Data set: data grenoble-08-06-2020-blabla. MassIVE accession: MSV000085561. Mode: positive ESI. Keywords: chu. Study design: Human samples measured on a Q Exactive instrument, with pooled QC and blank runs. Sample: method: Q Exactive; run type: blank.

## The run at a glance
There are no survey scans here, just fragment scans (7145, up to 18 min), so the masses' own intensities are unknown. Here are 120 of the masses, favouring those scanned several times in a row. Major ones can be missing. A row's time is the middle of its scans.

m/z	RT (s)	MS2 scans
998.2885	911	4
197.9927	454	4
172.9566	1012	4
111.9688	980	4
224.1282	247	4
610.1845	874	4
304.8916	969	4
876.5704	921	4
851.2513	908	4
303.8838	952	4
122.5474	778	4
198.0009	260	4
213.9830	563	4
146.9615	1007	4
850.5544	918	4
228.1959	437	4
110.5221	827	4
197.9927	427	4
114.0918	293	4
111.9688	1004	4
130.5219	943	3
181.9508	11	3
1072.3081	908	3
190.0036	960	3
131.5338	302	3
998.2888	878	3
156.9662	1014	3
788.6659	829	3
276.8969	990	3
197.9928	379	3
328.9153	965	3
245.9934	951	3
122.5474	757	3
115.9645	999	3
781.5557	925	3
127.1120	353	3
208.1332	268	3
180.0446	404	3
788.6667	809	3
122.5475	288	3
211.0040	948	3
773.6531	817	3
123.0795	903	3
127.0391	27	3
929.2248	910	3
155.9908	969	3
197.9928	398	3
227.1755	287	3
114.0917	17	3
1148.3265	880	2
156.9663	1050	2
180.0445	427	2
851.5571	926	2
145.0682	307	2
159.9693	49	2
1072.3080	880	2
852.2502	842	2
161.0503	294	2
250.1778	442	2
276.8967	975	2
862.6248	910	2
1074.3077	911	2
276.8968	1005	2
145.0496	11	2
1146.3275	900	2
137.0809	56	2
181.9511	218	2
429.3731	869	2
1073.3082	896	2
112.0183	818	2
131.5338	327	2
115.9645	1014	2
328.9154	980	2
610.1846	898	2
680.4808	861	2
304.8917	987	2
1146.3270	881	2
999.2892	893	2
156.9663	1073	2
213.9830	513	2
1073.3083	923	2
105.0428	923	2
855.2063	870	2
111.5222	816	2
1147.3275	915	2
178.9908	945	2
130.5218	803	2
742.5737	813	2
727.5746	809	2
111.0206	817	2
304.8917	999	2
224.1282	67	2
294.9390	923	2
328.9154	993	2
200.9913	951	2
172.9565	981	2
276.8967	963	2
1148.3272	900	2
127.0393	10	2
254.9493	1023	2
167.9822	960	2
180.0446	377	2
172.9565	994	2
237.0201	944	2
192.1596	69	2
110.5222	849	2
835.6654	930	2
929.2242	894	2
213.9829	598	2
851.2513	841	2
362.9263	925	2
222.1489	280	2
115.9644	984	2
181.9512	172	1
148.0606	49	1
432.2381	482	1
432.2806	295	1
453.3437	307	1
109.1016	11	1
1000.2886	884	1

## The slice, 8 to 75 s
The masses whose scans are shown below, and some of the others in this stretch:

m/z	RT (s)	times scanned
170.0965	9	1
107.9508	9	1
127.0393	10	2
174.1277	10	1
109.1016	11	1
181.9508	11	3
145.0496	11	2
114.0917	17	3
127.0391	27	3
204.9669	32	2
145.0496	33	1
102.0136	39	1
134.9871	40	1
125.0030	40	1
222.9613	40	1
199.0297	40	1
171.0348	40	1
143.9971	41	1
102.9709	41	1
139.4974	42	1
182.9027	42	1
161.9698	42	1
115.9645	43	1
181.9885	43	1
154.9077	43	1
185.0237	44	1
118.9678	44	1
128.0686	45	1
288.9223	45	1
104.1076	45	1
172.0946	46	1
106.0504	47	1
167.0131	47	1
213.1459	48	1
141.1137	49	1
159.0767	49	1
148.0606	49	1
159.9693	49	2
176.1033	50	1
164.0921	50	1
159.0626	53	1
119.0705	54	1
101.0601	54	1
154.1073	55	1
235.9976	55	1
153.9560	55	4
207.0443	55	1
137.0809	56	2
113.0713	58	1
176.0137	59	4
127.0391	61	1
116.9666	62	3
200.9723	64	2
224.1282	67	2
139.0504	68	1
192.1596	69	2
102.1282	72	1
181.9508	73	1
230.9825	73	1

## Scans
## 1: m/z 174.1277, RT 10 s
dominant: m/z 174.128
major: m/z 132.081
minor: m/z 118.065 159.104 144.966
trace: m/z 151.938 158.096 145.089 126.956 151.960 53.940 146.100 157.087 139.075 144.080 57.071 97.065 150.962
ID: Likely formula C12H15N ([M+H]+, ion C12H16N+). Confidence 0.98.
Assigned peaks: m/z 174.128 C12H16N+ (precursor); m/z 159.104 C11H13N+•; m/z 145.089 C10H11N+•; m/z 132.081 C9H10N+ loss of C3H6; m/z 118.065 C8H8N+ loss of C4H8; m/z 57.071 C4H9+
Candidates for C12H15N [M+H]+, with the chance of each: 2,2,4-Trimethyl-1,2-dihydroquinoline, CC1=CC(C)(C)Nc2ccccc21: 0.36; other: 0.64

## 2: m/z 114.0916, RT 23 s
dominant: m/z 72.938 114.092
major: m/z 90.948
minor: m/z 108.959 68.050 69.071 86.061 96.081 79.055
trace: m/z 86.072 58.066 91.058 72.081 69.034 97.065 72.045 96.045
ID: Likely formula C6H11NO ([M+H]+, ion C6H12NO+).

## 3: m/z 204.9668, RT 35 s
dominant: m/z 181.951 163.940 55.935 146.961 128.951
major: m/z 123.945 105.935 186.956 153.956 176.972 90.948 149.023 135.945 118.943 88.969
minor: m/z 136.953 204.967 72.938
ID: Reads as inorganic or metal-containing ion. Confidence 0.80.

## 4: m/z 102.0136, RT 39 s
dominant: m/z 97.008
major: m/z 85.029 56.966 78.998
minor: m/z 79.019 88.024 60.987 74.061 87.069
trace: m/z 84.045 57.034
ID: Formula: undetermined. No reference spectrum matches.

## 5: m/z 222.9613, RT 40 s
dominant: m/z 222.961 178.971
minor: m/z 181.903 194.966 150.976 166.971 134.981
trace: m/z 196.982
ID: Reads as inorganic or metal-containing ion. Confidence 0.80.

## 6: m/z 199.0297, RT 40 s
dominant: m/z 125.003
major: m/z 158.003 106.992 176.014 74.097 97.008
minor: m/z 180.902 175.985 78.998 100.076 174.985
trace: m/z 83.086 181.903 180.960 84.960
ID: Formula: undetermined. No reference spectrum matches.

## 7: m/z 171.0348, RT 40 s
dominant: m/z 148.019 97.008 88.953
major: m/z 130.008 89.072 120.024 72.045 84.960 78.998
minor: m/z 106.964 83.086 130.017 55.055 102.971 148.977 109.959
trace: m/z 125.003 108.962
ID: Formula: undetermined. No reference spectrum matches.

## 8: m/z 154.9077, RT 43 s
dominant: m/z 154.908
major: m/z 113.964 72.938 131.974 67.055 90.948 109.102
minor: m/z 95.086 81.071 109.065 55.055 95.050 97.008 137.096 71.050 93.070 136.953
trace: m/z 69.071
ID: Reads as inorganic or metal-containing ion. Confidence 0.80.

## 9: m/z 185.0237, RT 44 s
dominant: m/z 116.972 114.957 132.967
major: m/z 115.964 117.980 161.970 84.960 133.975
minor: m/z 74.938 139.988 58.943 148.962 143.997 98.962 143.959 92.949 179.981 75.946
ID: Reads as inorganic or metal-containing ion. Confidence 0.80.

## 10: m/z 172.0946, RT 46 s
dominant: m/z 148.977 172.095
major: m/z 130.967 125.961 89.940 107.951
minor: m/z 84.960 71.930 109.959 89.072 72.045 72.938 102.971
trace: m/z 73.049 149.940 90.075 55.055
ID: Ion formula C6H15NNaO3+; adduct and structure open. Another ion of the same compound would help confirm this. Some main peaks are unassigned, so the spectrum may be mixed.

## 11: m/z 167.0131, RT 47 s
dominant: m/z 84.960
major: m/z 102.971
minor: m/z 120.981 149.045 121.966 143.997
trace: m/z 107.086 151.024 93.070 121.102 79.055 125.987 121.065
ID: Reads as inorganic or metal-containing ion. Confidence 0.80.

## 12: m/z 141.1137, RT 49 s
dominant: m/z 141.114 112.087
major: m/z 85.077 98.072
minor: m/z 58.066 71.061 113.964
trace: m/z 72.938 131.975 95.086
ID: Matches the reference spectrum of Methenamine. Formula C6H12N4, ion [M+H]+, structure C1N2CN3CN1CN(C2)C3.
Assigned peaks: m/z 141.114 C6H13N4+ (precursor); m/z 112.087 C5H10N3+ loss of CH3N; m/z 98.072 C4H8N3+ loss of C2H5N; m/z 85.077 C4H9N2+ loss of C2H4N2; m/z 71.061 C3H7N2+ loss of C3H6N2; m/z 58.066 C3H8N+ loss of C3H5N3

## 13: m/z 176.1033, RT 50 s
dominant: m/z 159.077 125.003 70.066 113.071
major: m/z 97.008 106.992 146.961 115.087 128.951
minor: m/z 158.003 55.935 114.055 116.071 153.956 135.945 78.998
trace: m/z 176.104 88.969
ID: [M+H]+ of C6H13N3O3, probably Citrulline, NC(=O)NCCCC(N)C(=O)O. Confidence 0.86. Likely class: Carboxylic acids and derivatives. This scan alone may not settle the call.
Assigned peaks: m/z 176.104 C6H14N3O3+ (precursor); m/z 159.077 C6H11N2O3+ loss of NH3; m/z 116.071 C5H10NO2+ loss of CH4N2O; m/z 115.087 C5H11N2O+ loss of CH3NO2; m/z 114.055 C5H8NO2+ loss of CH6N2O; m/z 113.071 C5H9N2O+ loss of CH5NO2; m/z 70.066 C4H8N+
Candidates for C6H13N3O3 [M+H]+, with the chance of each: Citrulline, NC(=O)NCCCC(N)C(=O)O: 0.86; other: 0.14

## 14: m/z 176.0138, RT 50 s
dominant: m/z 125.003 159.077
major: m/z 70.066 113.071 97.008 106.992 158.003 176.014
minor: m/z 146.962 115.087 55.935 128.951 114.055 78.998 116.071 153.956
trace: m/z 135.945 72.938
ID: Losses from the precursor: H2O to 158.003. Formula: undetermined. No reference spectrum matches.

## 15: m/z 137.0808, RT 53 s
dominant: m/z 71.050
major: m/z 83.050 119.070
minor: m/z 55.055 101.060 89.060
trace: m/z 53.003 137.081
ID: Ion formula C5H13O4+; adduct and structure open. Confidence 1.00. Likely class: Organooxygen compounds.
Assigned peaks: m/z 137.081 C5H13O4+ (precursor); m/z 119.070 C5H11O3+ loss of H2O; m/z 101.060 C5H9O2+ loss of 2 H2O; m/z 89.060 C4H9O2+ loss of CH4O2; m/z 83.050 C5H7O+ loss of 3 H2O; m/z 71.050 C4H7O+; m/z 55.055 C4H7+

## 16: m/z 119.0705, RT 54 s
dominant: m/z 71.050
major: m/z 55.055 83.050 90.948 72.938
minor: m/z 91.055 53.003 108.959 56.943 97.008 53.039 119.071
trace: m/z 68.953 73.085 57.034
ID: Ion formula C5H11O3+; adduct and structure open. May be an in-source fragment. Confidence 0.94.
Assigned peaks: m/z 119.071 C5H11O3+ (precursor); m/z 83.050 C5H7O+ loss of 2 H2O; m/z 71.050 C4H7O+ loss of CH4O2; m/z 55.055 C4H7+ loss of CH2O2 + H2O; m/z 53.039 C4H5+; m/z 53.003 C3HO+

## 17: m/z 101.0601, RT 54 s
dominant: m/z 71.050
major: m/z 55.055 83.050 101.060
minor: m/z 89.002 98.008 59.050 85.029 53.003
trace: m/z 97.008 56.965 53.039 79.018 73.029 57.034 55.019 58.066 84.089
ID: Ion formula C5H9O2+; adduct and structure open. May be an in-source fragment. Confidence 0.93.
Assigned peaks: m/z 101.060 C5H9O2+ (precursor); m/z 85.029 C4H5O2+ loss of CH4; m/z 83.050 C5H7O+ loss of H2O; m/z 71.050 C4H7O+ loss of CH2O; m/z 59.050 C3H7O+ loss of C2H2O; m/z 55.055 C4H7+ loss of CH2O2; m/z 53.003 C3HO+

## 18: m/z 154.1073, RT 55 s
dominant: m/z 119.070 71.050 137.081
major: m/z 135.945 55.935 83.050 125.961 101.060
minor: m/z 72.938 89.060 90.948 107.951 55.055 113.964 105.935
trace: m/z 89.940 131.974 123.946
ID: Likely formula C5H12O4 ([M+NH4]+, ion C5H16NO4+). Confidence 1.00. Likely class: Organooxygen compounds.
Assigned peaks: m/z 137.081 C5H13O4+ loss of NH3; m/z 119.070 C5H11O3+ loss of H2O + NH3; m/z 101.060 C5H9O2+ loss of 2 H2O + NH3; m/z 89.060 C4H9O2+; m/z 83.050 C5H7O+; m/z 71.050 C4H7O+; m/z 55.055 C4H7+
Candidates for C5H12O4 [M+NH4]+, with the chance of each: Pentaerythritol, OCC(CO)(CO)CO: 0.49; 2-(hydroxymethyl)butane-1,1,4-triol, OCCC(CO)C(O)O: 0.05; 2-Methylerythritol, CC(O)(CO)C(O)CO: 0.05; other: 0.41

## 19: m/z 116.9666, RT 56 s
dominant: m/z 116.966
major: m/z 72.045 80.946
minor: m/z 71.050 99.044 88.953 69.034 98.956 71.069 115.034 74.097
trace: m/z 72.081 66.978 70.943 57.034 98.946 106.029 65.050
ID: Losses from the precursor: H2O to 98.956, 2 H2O to 80.946. Formula: undetermined. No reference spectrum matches.

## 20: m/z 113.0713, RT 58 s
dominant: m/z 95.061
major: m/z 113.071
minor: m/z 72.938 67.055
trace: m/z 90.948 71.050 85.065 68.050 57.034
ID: Likely formula C5H8N2O ([M+H]+, ion C5H9N2O+). Confidence 0.95. Likely class: Azoles.
Assigned peaks: m/z 113.071 C5H9N2O+ (precursor); m/z 95.061 C5H7N2+ loss of H2O
Candidates for C5H8N2O [M+H]+, with the chance of each: OCCc1c[nH]cn1: 0.25; other: 0.75

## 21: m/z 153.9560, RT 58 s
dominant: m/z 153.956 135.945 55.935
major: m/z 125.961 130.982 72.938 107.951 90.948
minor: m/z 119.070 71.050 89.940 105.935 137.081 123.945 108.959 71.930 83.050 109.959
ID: Probably not a sample metabolite as such: iron adduct ion, FeC2H5NO2Na+. Confidence 0.97.

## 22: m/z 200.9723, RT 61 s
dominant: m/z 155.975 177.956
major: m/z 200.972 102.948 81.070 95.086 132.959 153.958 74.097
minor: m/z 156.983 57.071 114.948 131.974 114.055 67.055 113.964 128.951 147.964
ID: Reads as inorganic or metal-containing ion. Confidence 0.80.

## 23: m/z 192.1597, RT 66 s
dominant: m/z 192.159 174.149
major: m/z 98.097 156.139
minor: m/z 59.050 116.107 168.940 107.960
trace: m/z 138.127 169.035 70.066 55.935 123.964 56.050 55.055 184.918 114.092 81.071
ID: Putatively Triisopropanolamine (C9H21NO3, [M+H]+): CC(O)CN(CC(C)O)CC(C)O.
Assigned peaks: m/z 192.159 C9H22NO3+ (precursor); m/z 174.149 C9H20NO2+ loss of H2O; m/z 156.139 C9H18NO+ loss of 2 H2O; m/z 138.127 C9H16N+ loss of 3 H2O; m/z 116.107 C6H14NO+ loss of C3H8O2; m/z 114.092 C6H12NO+; m/z 98.097 C6H12N+; m/z 81.071 C6H9+; m/z 59.050 C3H7O+

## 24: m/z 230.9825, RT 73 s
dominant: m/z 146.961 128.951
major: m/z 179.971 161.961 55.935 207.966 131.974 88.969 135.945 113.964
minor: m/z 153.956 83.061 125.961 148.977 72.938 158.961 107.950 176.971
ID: Reads as inorganic or metal-containing ion. Confidence 0.80.

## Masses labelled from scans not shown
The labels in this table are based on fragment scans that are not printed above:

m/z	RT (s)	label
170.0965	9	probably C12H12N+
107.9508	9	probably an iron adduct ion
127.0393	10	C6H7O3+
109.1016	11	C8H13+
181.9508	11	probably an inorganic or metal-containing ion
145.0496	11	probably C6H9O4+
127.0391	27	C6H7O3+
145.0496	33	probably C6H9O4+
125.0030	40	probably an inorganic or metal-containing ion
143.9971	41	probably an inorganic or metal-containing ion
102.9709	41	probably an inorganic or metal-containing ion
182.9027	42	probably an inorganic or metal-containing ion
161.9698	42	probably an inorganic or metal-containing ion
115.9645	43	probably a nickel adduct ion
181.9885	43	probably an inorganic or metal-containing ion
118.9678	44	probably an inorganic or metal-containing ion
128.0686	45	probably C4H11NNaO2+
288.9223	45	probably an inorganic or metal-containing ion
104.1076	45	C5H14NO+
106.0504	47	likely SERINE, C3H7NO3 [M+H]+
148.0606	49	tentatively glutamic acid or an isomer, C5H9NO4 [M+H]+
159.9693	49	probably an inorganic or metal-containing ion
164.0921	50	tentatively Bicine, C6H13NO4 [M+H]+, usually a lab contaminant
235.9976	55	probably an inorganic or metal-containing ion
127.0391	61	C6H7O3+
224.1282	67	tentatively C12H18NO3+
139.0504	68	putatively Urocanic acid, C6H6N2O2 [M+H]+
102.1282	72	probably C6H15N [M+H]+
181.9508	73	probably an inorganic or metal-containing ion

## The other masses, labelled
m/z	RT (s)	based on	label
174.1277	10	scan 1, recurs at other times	probably C12H15N [M+H]+ (perhaps background, or a peak's tail)
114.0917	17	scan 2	probably C6H11NO [M+H]+
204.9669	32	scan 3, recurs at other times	probably an inorganic or metal-containing ion (perhaps background, or a peak's tail)
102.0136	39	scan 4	unassigned
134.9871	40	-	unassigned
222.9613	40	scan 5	probably an inorganic or metal-containing ion
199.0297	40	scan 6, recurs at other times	unassigned (perhaps background, or a peak's tail)
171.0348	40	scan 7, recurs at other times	unassigned (perhaps background, or a peak's tail)
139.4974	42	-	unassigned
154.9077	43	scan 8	probably an inorganic or metal-containing ion
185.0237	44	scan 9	probably an inorganic or metal-containing ion
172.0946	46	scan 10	probably C6H15NNaO3+ (the spectrum may be mixed)
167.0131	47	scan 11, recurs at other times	probably an inorganic or metal-containing ion (perhaps background, or a peak's tail)
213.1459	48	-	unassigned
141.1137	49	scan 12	putatively Methenamine, C6H12N4 [M+H]+, usually a lab contaminant
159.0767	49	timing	probably [M+H-NH3]+ of the molecule that gives 176.1033 (likely Citrulline)
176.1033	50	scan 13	likely Citrulline, C6H13N3O3 [M+H]+
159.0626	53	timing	probably [M+Na]+ of the molecule that gives 154.1073 (C5H12O4)
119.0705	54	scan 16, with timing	probably [M+H-H2O]+ of the molecule that gives 154.1073 (C5H12O4)
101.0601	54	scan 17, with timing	probably [M+H-2H2O]+ of the molecule that gives 154.1073 (C5H12O4)
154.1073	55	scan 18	probably C5H12O4 [M+NH4]+
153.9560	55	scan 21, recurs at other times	probably an iron adduct ion (perhaps background, or a peak's tail)
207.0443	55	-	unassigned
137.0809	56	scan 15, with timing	probably [M+H]+ of the molecule that gives 154.1073 (C5H12O4)
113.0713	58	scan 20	probably C5H8N2O [M+H]+
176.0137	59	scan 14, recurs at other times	unassigned (perhaps background, or a peak's tail)
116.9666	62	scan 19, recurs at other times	unassigned (perhaps background, or a peak's tail)
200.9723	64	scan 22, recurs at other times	probably an inorganic or metal-containing ion (perhaps background, or a peak's tail)
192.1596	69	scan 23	putatively Triisopropanolamine, C9H21NO3 [M+H]+, usually a lab contaminant
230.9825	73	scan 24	probably an inorganic or metal-containing ion

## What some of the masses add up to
- At 50 s, 2 masses probably come from one molecule, likely Citrulline (C6H13N3O3): 176.1033 [M+H]+ and 159.0767 [M+H-NH3]+.
- At 55 s, 5 masses probably come from one molecule, C5H12O4: 154.1073 [M+NH4]+, 137.0809 [M+H]+, 159.0626 [M+Na]+, 119.0705 [M+H-H2O]+ and 101.0601 [M+H-2H2O]+.